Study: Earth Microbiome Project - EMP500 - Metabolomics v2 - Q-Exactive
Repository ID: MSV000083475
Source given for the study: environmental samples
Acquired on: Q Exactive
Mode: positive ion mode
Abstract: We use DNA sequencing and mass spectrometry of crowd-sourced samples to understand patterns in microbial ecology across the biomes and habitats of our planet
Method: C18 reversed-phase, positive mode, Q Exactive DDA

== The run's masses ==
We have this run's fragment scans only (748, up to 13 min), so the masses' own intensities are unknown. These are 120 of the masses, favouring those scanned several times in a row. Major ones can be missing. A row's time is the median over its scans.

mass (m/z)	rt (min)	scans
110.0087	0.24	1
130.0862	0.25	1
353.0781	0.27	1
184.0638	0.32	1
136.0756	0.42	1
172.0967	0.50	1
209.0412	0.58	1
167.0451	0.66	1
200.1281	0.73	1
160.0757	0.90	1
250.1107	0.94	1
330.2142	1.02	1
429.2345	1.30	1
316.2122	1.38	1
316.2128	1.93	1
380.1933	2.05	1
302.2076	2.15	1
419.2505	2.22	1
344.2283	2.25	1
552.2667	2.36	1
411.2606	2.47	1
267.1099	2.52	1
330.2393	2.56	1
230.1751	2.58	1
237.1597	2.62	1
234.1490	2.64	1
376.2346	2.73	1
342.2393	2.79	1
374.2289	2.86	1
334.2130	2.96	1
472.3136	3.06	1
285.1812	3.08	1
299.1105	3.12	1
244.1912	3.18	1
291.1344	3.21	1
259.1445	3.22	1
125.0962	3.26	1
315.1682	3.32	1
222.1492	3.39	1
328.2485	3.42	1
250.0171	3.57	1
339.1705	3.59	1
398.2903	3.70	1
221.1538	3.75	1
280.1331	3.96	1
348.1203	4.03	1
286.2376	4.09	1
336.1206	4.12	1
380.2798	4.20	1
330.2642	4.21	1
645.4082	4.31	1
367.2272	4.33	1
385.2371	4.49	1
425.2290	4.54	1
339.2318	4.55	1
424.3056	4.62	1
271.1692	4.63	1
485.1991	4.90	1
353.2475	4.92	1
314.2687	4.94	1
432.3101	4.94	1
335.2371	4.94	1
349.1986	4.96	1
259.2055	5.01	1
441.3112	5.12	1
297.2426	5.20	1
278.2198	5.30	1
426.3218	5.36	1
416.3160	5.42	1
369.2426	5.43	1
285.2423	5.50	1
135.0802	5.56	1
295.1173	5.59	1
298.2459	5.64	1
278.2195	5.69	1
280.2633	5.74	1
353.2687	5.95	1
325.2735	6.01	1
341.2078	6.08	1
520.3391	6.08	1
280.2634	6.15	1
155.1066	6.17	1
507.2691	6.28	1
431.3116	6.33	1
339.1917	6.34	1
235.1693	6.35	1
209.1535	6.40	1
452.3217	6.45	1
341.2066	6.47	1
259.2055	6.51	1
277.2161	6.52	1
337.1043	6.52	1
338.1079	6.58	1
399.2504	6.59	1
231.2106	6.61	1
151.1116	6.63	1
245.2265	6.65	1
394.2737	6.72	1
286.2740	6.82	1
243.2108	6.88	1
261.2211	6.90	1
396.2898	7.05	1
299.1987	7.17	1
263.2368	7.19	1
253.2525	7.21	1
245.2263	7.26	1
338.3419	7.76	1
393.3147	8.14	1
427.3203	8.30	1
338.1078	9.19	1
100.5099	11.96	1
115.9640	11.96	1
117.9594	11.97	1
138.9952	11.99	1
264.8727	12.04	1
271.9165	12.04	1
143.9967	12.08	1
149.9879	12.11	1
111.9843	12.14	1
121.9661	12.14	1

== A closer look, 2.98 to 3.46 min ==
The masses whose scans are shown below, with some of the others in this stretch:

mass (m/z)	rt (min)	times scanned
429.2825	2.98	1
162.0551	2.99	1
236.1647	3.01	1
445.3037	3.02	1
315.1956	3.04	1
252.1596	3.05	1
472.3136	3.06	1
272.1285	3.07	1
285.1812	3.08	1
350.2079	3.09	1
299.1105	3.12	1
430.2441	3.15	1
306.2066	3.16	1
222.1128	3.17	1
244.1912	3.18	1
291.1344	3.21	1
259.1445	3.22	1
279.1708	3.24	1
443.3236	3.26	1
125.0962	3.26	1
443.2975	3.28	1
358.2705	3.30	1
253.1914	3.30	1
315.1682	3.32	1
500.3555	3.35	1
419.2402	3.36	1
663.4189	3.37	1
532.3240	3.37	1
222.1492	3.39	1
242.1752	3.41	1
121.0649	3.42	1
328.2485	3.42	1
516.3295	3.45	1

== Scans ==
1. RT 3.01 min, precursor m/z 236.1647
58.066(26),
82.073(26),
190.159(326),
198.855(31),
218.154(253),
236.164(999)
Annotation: Composition C14H22NO2+; not identified further.
Assigned peaks:
- m/z 58.066 C3H8N+
- m/z 190.159 C13H20N+
- m/z 218.154 C14H20NO+
- m/z 236.164 precursor

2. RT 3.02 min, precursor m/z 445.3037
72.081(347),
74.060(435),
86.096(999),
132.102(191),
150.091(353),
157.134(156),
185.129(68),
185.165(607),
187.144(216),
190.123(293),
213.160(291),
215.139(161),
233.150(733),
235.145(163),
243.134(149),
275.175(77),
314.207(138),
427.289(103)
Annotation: Likely formula C21H40N4O6 ([M+H]+, ion C21H41N4O6+).
Assigned peaks:
- m/z 72.081 C4H10N+
- m/z 74.060 C3H8NO+
- m/z 86.096 C5H12N+
- m/z 132.102 C6H14NO2+
- m/z 150.091 C9H12NO+
- m/z 157.134 C8H17N2O+
- m/z 185.129 C9H17N2O2+
- m/z 185.165 C10H21N2O+
- m/z 187.144 C9H19N2O2+
- m/z 190.123 C12H16NO+
- m/z 213.160 C11H21N2O2+
- m/z 215.139 C10H19N2O3+
- m/z 233.150 C10H21N2O4+
- m/z 235.145 C13H19N2O2+
- m/z 243.134 C11H19N2O4+
- m/z 314.207 C15H28N3O4+

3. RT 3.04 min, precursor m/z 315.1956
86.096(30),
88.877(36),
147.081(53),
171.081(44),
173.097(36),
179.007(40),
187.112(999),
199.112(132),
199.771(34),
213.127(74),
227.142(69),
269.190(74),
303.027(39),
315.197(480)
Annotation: [M+H]+ of 1,4a-dimethyl-9-oxo-7-propan-2-yl-3,4,10,10a-tetrahydro-2H-phenanthrene-1-carboxylic acid (C20H26O3); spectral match. CC(C)c1ccc2c(c1)C(=O)CC1C(C)(C(=O)O)CCCC21C.
Assigned peaks:
- m/z 147.081 C10H11O+
- m/z 171.081 C12H11O+
- m/z 173.097 C12H13O+
- m/z 187.112 C13H15O+
- m/z 199.112 C14H15O+
- m/z 213.127 C15H17O+
- m/z 269.190 C19H25O+
- m/z 315.197 precursor

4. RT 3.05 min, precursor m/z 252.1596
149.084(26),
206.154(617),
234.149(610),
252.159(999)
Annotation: Likely formula C14H21NO3 ([M+H]+, ion C14H22NO3+).
Ranked candidates for C14H21NO3 [M+H]+:
- CC(C)CC(NCCc1ccc(O)cc1)C(=O)O 10%
- 8-(5-hydroxy-6-methyl-2-pyridinyl)octanoic acid, Cc1nc(CCCCCCCC(=O)O)ccc1O 6%
- 2-[(2-hydroxy-2-phenylethyl)amino]-4-methylpentanoic acid, CC(C)CC(NCC(O)c1ccccc1)C(=O)O 5%
- none of these 79%
Assigned peaks:
- m/z 206.154 C13H20NO+
- m/z 234.149 C14H20NO2+
- m/z 252.159 precursor

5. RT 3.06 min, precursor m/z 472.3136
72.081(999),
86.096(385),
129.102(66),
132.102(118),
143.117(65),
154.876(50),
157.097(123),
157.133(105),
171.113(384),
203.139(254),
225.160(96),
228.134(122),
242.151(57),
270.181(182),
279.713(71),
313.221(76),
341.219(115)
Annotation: Likely formula C22H41N5O6 ([M+H]+, ion C22H42N5O6+).
Ranked candidates for C22H41N5O6 [M+H]+:
- CC(C)CC(NC(=O)C(NC(=O)C(C)NC(=O)C(N)C(C)C)C(C)C)C(=O)NC(C)C(=O)O (in silico) 11%
- none of these 89%
Assigned peaks:
- m/z 72.081 C4H10N+
- m/z 86.096 C5H12N+
- m/z 129.102 C6H13N2O+
- m/z 132.102 C6H14NO2+
- m/z 143.117 C7H15N2O+
- m/z 157.097 C7H13N2O2+
- m/z 157.133 C8H17N2O+
- m/z 171.113 C8H15N2O2+
- m/z 203.139 C9H19N2O3+
- m/z 225.160 C12H21N2O2+
- m/z 228.134 C10H18N3O3+
- m/z 242.151 C11H20N3O3+
- m/z 270.181 C13H24N3O3+
- m/z 341.219 C16H29N4O4+

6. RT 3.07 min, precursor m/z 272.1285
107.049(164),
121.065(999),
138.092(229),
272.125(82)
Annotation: Tentative composition C16H18NO3+.
Ranked candidates for C16H17NO3 [M+H]+:
- 2-(4-hydroxyphenyl)-N-[2-(4-hydroxyphenyl)ethyl]acetamide, O=C(Cc1ccc(O)cc1)NCCc1ccc(O)cc1 (in silico) 6%
- N-[2-(4-hydroxyphenyl)ethyl]-2-phenoxyacetamide, O=C(COc1ccccc1)NCCc1ccc(O)cc1 4%
- none of these 90%
Assigned peaks:
- m/z 107.049 C7H7O+
- m/z 121.065 C8H9O+
- m/z 138.092 C8H12NO+
- m/z 272.125 precursor

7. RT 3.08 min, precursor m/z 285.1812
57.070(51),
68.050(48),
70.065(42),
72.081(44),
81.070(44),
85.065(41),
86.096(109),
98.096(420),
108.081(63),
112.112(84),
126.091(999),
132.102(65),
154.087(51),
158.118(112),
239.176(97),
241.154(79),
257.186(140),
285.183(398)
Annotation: Composition C14H25N2O4+; not identified further.
Assigned peaks:
- m/z 57.070 C4H9+
- m/z 68.050 C4H6N+
- m/z 70.065 C4H8N+
- m/z 72.081 C4H10N+
- m/z 81.070 C6H9+
- m/z 85.065 C5H9O+
- m/z 86.096 C5H12N+
- m/z 98.096 C6H12N+
- m/z 108.081 C7H10N+
- m/z 112.112 C7H14N+
- m/z 126.091 C7H12NO+
- m/z 132.102 C6H14NO2+
- m/z 154.087 C8H12NO2+
- m/z 158.118 C8H16NO2+
- m/z 239.176 C13H23N2O2+
- m/z 241.154 C12H21N2O3+
- m/z 257.186 C13H25N2O3+
- m/z 285.183 precursor

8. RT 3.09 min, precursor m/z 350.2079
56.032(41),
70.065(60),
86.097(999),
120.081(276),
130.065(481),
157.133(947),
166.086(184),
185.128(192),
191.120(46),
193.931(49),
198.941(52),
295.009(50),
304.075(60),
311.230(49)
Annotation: [M+H]+ of C18H27N3O4; probably Ile-Ala-Phe, CCC(C)C(N)C(=O)NC(C)C(=O)NC(Cc1ccccc1)C(=O)O or a near isomer. Likely class: Polypeptides.
Assigned peaks:
- m/z 70.065 C4H8N+
- m/z 86.097 C5H12N+
- m/z 120.081 C8H10N+
- m/z 130.065 C9H8N+
- m/z 157.133 C8H17N2O+
- m/z 166.086 C9H12NO2+
- m/z 185.128 C9H17N2O2+

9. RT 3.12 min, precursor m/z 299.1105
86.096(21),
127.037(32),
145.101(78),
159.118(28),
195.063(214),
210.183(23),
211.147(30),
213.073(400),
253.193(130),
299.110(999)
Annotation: Likely formula C12H20O7 ([M+Na]+, ion C12H20NaO7+).
Ranked candidates for C12H20O7 [M+Na]+:
- 3R-[3R-(3R-Hydroxybutyryloxy)-butyryloxy)buteric acid, CC(O)CC(=O)OC(C)CC(=O)OC(C)CC(=O)O 21%
- none of these 79%
Assigned peaks:
- m/z 127.037 C4H8NaO3+
- m/z 145.101 C11H13+
- m/z 195.063 C8H12NaO4+
- m/z 213.073 C8H14NaO5+
- m/z 299.110 precursor

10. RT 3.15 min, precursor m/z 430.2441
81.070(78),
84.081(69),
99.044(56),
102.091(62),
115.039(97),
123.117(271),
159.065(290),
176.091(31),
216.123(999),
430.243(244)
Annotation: [M+H]+ of C21H35NO8, probably COC(=O)CCC(=O)OCCN1C(C)(C)CC(OC(=O)CCC(=O)OC)CC1(C)C. Likely class: Carboxylic acids and derivatives.
Ranked candidates for C21H35NO8 [M+H]+:
- COC(=O)CCC(=O)OCCN1C(C)(C)CC(OC(=O)CCC(=O)OC)CC1(C)C 77%
- none of these 23%
Assigned peaks:
- m/z 81.070 C6H9+
- m/z 84.081 C5H10N+ tetrahydropyridinium (piperidine type)
- m/z 99.044 C5H7O2+
- m/z 102.091 C5H12NO+
- m/z 115.039 C5H7O3+ (piece *C(=O)CCC(=O)OC)
- m/z 123.117 C9H15+
- m/z 159.065 C7H11O4+ (piece *CCOC(=O)CCC(=O)OC)
- m/z 216.123 C10H18NO4+
- m/z 430.243 precursor

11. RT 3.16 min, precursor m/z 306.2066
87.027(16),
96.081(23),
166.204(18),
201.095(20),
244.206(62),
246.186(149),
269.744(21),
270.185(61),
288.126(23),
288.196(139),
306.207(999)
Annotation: Composition C18H28NO3+; not identified further.
Assigned peaks:
- m/z 96.081 C6H10N+
- m/z 244.206 C17H26N+
- m/z 246.186 C16H24NO+
- m/z 270.185 C18H24NO+
- m/z 288.196 C18H26NO2+
- m/z 306.207 precursor

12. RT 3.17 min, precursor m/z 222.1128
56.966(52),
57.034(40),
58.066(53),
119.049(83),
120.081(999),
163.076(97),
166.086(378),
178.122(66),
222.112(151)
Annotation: [M+H]+ of C12H15NO3, probably 3-phenyl-2-(propanoylamino)propanoic acid, CCC(=O)NC(Cc1ccccc1)C(=O)O. Likely class: Carboxylic acids and derivatives.
Ranked candidates for C12H15NO3 [M+H]+:
- 3-phenyl-2-(propanoylamino)propanoic acid, CCC(=O)NC(Cc1ccccc1)C(=O)O 72%
- none of these 28%
Assigned peaks:
- m/z 58.066 C3H8N+
- m/z 119.049 C8H7O+
- m/z 120.081 C8H10N+ phenylalanine immonium
- m/z 163.076 C10H11O2+
- m/z 166.086 C9H12NO2+ (piece *NC(Cc1ccccc1)C(=O)O)
- m/z 178.122 C11H16NO+
- m/z 222.112 precursor

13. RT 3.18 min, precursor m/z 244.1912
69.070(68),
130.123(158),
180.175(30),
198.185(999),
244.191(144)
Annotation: Likely formula C13H25NO3 ([M+H]+, ion C13H26NO3+). Likely class: Carboxylic acids and derivatives.
Assigned peaks:
- m/z 69.070 C5H9+
- m/z 130.123 C7H16NO+
- m/z 198.185 C12H24NO+
- m/z 244.191 precursor

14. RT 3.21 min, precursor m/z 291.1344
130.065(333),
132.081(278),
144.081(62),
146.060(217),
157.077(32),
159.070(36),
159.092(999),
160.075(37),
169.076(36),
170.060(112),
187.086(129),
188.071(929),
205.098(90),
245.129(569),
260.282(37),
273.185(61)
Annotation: Likely formula C15H18N2O4 ([M+H]+, ion C15H19N2O4+). Likely class: Carboxylic acids and derivatives.
Ranked candidates for C15H18N2O4 [M+H]+:
- 3-hydroxybutyroyl tryptophan, CC(O)CC(=O)NC(Cc1c[nH]c2ccccc12)C(=O)O (in silico) 8%
- 2-(2-hydroxybutanoylamino)-3-(1H-indol-3-yl)propanoic acid, CCC(O)C(=O)NC(Cc1c[nH]c2ccccc12)C(=O)O (in silico) 5%
- CCC(O)CC(=O)NC(Cc1c[nH]c2c1=CC=C=2)C(=O)O (in silico) 3%
- none of these 84%
Assigned peaks:
- m/z 130.065 C9H8N+
- m/z 132.081 C9H10N+
- m/z 144.081 C10H10N+
- m/z 146.060 C9H8NO+
- m/z 159.092 C10H11N2+
- m/z 170.060 C11H8NO+
- m/z 187.086 C11H11N2O+
- m/z 188.071 C11H10NO2+
- m/z 205.098 C11H13N2O2+
- m/z 245.129 C14H17N2O2+

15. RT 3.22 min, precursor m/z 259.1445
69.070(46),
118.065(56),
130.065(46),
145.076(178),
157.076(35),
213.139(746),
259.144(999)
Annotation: Likely formula C15H18N2O2 ([M+H]+, ion C15H19N2O2+). Likely class: Carboxylic acids and derivatives.
Ranked candidates for C15H18N2O2 [M+H]+:
- CCC(C)C(N=Cc1c[nH]c2ccccc12)C(=O)O (in silico) 14%
- 2-(1H-indol-3-ylmethylideneamino)-4-methylpentanoic acid, CC(C)CC(N=Cc1c[nH]c2ccccc12)C(=O)O 9%
- none of these 77%
Assigned peaks:
- m/z 69.070 C5H9+
- m/z 118.065 C8H8N+
- m/z 130.065 C9H8N+
- m/z 145.076 C9H9N2+
- m/z 157.076 C10H9N2+
- m/z 213.139 C14H17N2+
- m/z 259.144 precursor

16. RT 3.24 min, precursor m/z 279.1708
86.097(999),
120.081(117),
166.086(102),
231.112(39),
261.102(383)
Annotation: [M+H]+ of C15H22N2O3; probably H-Leu-Phe-OH, CC(C)CC(N)C(=O)NC(Cc1ccccc1)C(=O)O or a near isomer. Likely class: Carboxylic acids and derivatives.
Ranked candidates for C15H22N2O3 [M+H]+:
- H-Leu-Phe-OH, CC(C)CC(N)C(=O)NC(Cc1ccccc1)C(=O)O 25%
- H-Ile-Phe, CCC(C)C(N)C(=O)NC(Cc1ccccc1)C(=O)O 6%
- none of these 69%
Assigned peaks:
- m/z 86.097 C5H12N+
- m/z 120.081 C8H10N+
- m/z 166.086 C9H12NO2+

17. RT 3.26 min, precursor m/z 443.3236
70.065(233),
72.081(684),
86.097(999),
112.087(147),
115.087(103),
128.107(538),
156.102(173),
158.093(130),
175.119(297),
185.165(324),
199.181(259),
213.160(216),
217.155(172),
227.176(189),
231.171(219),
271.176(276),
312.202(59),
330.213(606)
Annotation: Likely formula C22H42N4O5 ([M+H]+, ion C22H43N4O5+). A better scan would help confirm this.
Assigned peaks:
- m/z 70.065 C4H8N+
- m/z 72.081 C4H10N+
- m/z 86.097 C5H12N+
- m/z 112.087 C5H10N3+
- m/z 115.087 C5H11N2O+
- m/z 128.107 C7H14NO+
- m/z 156.102 C8H14NO2+
- m/z 158.093 C6H12N3O2+
- m/z 175.119 C6H15N4O2+
- m/z 185.165 C10H21N2O+
- m/z 199.181 C11H23N2O+
- m/z 213.160 C11H21N2O2+
- m/z 217.155 C10H21N2O3+
- m/z 227.176 C12H23N2O2+
- m/z 231.171 C11H23N2O3+
- m/z 271.176 C12H23N4O3+

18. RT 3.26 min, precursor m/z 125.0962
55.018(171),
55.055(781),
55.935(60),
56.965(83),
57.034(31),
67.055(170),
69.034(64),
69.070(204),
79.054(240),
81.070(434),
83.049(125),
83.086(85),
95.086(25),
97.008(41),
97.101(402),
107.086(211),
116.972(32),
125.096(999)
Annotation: Composition C8H13O+; not identified further. May be an in-source fragment.
Assigned peaks:
- m/z 55.018 C3H3O+
- m/z 55.055 C4H7+
- m/z 57.034 C3H5O+
- m/z 67.055 C5H7+
- m/z 69.034 C4H5O+
- m/z 69.070 C5H9+
- m/z 79.054 C6H7+
- m/z 81.070 C6H9+
- m/z 83.049 C5H7O+
- m/z 83.086 C6H11+
- m/z 97.101 C7H13+
- m/z 107.086 C8H11+
- m/z 125.096 precursor

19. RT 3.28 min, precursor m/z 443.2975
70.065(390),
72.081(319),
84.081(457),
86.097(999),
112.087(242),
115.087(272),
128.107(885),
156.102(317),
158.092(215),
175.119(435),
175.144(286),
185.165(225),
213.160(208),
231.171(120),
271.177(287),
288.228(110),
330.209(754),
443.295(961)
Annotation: By mass alone: 158.092 C6H12N3O2+, 156.102 C8H14NO2+, 128.107 C7H14NO+, 115.087 C5H11N2O+, 112.087 C5H10N3+, 86.097 C5H12N+, 84.081 C5H10N+, 72.081 C4H10N+, 70.065 C4H8N+. Formula: undetermined. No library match.

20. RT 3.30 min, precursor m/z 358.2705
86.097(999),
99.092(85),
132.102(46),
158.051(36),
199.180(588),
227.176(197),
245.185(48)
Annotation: Likely formula C18H35N3O4 ([M+H]+, ion C18H36N3O4+).
Ranked candidates for C18H35N3O4 [M+H]+:
- Leu-leu-leu, CC(C)CC(N)C(=O)NC(CC(C)C)C(=O)NC(CC(C)C)C(=O)O 15%
- Ile-Ile-Ile, CCC(C)C(N)C(=O)NC(C(=O)NC(C(=O)O)C(C)CC)C(C)CC 4%
- none of these 81%
Assigned peaks:
- m/z 86.097 C5H12N+
- m/z 99.092 C5H11N2+
- m/z 132.102 C6H14NO2+
- m/z 199.180 C11H23N2O+
- m/z 227.176 C12H23N2O2+
- m/z 245.185 C12H25N2O3+

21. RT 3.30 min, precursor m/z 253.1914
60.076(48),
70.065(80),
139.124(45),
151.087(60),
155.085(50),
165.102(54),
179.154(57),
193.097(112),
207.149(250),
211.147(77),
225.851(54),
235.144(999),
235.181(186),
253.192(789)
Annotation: Neutral losses: H2O to 235.181, C2H6O to 207.149. By mass alone: 165.102 C9H13N2O+, 151.087 C8H11N2O+, 70.065 C4H8N+. Formula: undetermined. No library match.

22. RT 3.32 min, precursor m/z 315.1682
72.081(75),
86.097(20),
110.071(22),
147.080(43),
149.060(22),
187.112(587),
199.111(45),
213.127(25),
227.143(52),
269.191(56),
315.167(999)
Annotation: Likely formula C16H24N2O3 ([M+Na]+, ion C16H24N2NaO3+). Likely class: Carboxylic acids and derivatives. Another ion of the same compound would help confirm this.
Assigned peaks:
- m/z 72.081 C4H10N+
- m/z 147.080 C10H11O+
- m/z 187.112 C13H15O+
- m/z 213.127 C15H17O+
- m/z 227.143 C16H19O+
- m/z 315.167 precursor

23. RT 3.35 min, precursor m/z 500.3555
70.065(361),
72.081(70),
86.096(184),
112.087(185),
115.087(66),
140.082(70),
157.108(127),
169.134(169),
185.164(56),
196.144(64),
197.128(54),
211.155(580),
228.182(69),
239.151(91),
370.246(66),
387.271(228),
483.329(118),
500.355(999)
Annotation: Likely formula C23H45N7O5 ([M+H]+, ion C23H46N7O5+).
Assigned peaks:
- m/z 70.065 C4H8N+
- m/z 72.081 C4H10N+
- m/z 86.096 C5H12N+
- m/z 112.087 C5H10N3+
- m/z 115.087 C5H11N2O+
- m/z 140.082 C6H10N3O+
- m/z 157.108 C6H13N4O+
- m/z 169.134 C9H17N2O+
- m/z 185.164 C10H21N2O+
- m/z 196.144 C10H18N3O+
- m/z 197.128 C10H17N2O2+
- m/z 211.155 C10H19N4O+
- m/z 228.182 C10H22N5O+
- m/z 239.151 C11H19N4O2+
- m/z 370.246 C17H32N5O4+
- m/z 387.271 C17H35N6O4+
- m/z 483.329 C23H43N6O5+
- m/z 500.355 precursor

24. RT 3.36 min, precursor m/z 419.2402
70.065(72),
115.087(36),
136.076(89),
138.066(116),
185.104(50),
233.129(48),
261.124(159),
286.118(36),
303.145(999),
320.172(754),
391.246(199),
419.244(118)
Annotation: Likely formula C20H30N6O4 ([M+H]+, ion C20H31N6O4+).
Assigned peaks:
- m/z 70.065 C4H8N+
- m/z 136.076 C8H10NO+
- m/z 138.066 C6H8N3O+
- m/z 185.104 C7H13N4O2+
- m/z 233.129 C13H17N2O2+
- m/z 261.124 C14H17N2O3+
- m/z 303.145 C15H19N4O3+
- m/z 320.172 C15H22N5O3+
- m/z 391.246 C19H31N6O3+
- m/z 419.244 precursor

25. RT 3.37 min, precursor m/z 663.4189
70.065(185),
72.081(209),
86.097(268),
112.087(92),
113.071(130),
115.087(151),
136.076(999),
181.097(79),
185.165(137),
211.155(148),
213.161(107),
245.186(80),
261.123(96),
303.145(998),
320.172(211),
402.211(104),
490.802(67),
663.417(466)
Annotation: Likely formula C32H54N8O7 ([M+H]+, ion C32H55N8O7+). Likely class: Carboxylic acids and derivatives.
Assigned peaks:
- m/z 70.065 C4H8N+
- m/z 72.081 C4H10N+
- m/z 86.097 C5H12N+
- m/z 112.087 C5H10N3+
- m/z 113.071 C5H9N2O+
- m/z 115.087 C5H11N2O+
- m/z 136.076 C8H10NO+
- m/z 181.097 C9H13N2O2+
- m/z 185.165 C10H21N2O+
- m/z 211.155 C10H19N4O+
- m/z 245.186 C12H25N2O3+
- m/z 261.123 C14H17N2O3+
- m/z 303.145 C15H19N4O3+
- m/z 320.172 C15H22N5O3+
- m/z 663.417 precursor

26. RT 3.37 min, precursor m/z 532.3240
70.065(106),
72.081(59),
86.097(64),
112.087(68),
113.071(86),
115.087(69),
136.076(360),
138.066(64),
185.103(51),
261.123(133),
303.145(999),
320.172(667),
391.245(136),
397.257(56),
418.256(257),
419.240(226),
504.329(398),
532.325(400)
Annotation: Likely formula C26H41N7O5 ([M+H]+, ion C26H42N7O5+).
Assigned peaks:
- m/z 70.065 C4H8N+
- m/z 72.081 C4H10N+
- m/z 86.097 C5H12N+
- m/z 112.087 C5H10N3+
- m/z 113.071 C5H9N2O+
- m/z 115.087 C5H11N2O+
- m/z 136.076 C8H10NO+
- m/z 138.066 C6H8N3O+
- m/z 185.103 C7H13N4O2+
- m/z 261.123 C14H17N2O3+
- m/z 303.145 C15H19N4O3+
- m/z 320.172 C15H22N5O3+
- m/z 391.245 C19H31N6O3+
- m/z 397.257 C18H33N6O4+
- m/z 418.256 C20H32N7O3+
- m/z 419.240 C20H31N6O4+
- m/z 504.329 C25H42N7O4+
- m/z 532.325 precursor

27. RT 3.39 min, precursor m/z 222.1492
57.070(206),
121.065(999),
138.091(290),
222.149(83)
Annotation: Neutral formula C13H19NO2 ([M+H]+); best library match C5:0 Tyramine, SMILES c1(CCNC(=O)CCCC)ccc(O)cc1.
Assigned peaks:
- m/z 57.070 C4H9+ (piece *CCCC)
- m/z 121.065 C8H9O+ (piece *CCc1ccc(O)cc1)
- m/z 138.091 C8H12NO+ (piece *NCCc1ccc(O)cc1)
- m/z 222.149 precursor

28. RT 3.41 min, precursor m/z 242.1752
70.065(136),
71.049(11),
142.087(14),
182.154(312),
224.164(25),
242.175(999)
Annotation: Likely formula C13H23NO3 ([M+H]+, ion C13H24NO3+).
Assigned peaks:
- m/z 70.065 C4H8N+
- m/z 142.087 C7H12NO2+
- m/z 182.154 C11H20NO+
- m/z 224.164 C13H22NO2+
- m/z 242.175 precursor

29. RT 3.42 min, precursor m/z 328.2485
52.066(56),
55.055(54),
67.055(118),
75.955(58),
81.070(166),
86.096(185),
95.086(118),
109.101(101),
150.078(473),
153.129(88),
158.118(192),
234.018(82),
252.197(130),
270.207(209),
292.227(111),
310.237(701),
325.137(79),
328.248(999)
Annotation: Composition C18H34NO4+; not identified further.
Assigned peaks:
- m/z 55.055 C4H7+
- m/z 67.055 C5H7+
- m/z 81.070 C6H9+
- m/z 86.096 C5H12N+
- m/z 95.086 C7H11+
- m/z 109.101 C8H13+
- m/z 158.118 C8H16NO2+
- m/z 292.227 C18H30NO2+
- m/z 310.237 C18H32NO3+
- m/z 328.248 precursor

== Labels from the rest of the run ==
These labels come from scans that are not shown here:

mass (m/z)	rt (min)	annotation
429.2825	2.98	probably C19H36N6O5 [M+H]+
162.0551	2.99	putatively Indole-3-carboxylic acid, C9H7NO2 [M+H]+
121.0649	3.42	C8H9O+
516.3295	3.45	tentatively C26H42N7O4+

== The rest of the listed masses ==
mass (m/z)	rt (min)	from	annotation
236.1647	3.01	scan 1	C14H22NO2+
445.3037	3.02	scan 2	probably C21H40N4O6 [M+H]+
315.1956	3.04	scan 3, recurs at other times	putatively 1,4a-dimethyl-9-oxo-7-propan-2-yl-3,4,10,10a-tetrahydro-2H-phenanthrene-1-carboxylic acid, C20H26O3 [M+H]+ (perhaps background, or a peak's tail)
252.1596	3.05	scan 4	probably C14H21NO3 [M+H]+
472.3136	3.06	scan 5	probably C22H41N5O6 [M+H]+
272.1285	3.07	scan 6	tentatively C16H18NO3+
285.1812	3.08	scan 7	C14H25N2O4+
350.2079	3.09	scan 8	likely Ile-Ala-Phe or an isomer, C18H27N3O4 [M+H]+
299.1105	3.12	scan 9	probably C12H20O7 [M+Na]+
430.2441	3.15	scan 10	likely COC(=O)CCC(=O)OCCN1C(C)(C)CC(OC(=O)CCC(=O)OC)CC1(C)C, C21H35NO8 [M+H]+, usually a lab contaminant
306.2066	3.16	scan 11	C18H28NO3+
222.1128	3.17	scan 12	likely 3-phenyl-2-(propanoylamino)propanoic acid, C12H15NO3 [M+H]+
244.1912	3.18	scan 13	probably C13H25NO3 [M+H]+
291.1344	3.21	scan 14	probably C15H18N2O4 [M+H]+
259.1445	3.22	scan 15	probably C15H18N2O2 [M+H]+
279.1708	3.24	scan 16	likely H-Leu-Phe-OH or an isomer, C15H22N2O3 [M+H]+
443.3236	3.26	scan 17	probably C22H42N4O5 [M+H]+
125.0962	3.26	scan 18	C8H13O+
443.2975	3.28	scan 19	unlabelled
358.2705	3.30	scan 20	probably C18H35N3O4 [M+H]+
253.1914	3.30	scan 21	unlabelled
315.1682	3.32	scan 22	probably C16H24N2O3 [M+Na]+
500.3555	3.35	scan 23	probably C23H45N7O5 [M+H]+
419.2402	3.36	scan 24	probably C20H30N6O4 [M+H]+
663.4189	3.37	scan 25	probably C32H54N8O7 [M+H]+
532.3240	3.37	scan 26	probably C26H41N7O5 [M+H]+
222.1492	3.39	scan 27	putatively C5:0 Tyramine, C13H19NO2 [M+H]+
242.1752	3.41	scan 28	probably C13H23NO3 [M+H]+
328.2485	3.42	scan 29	C18H34NO4+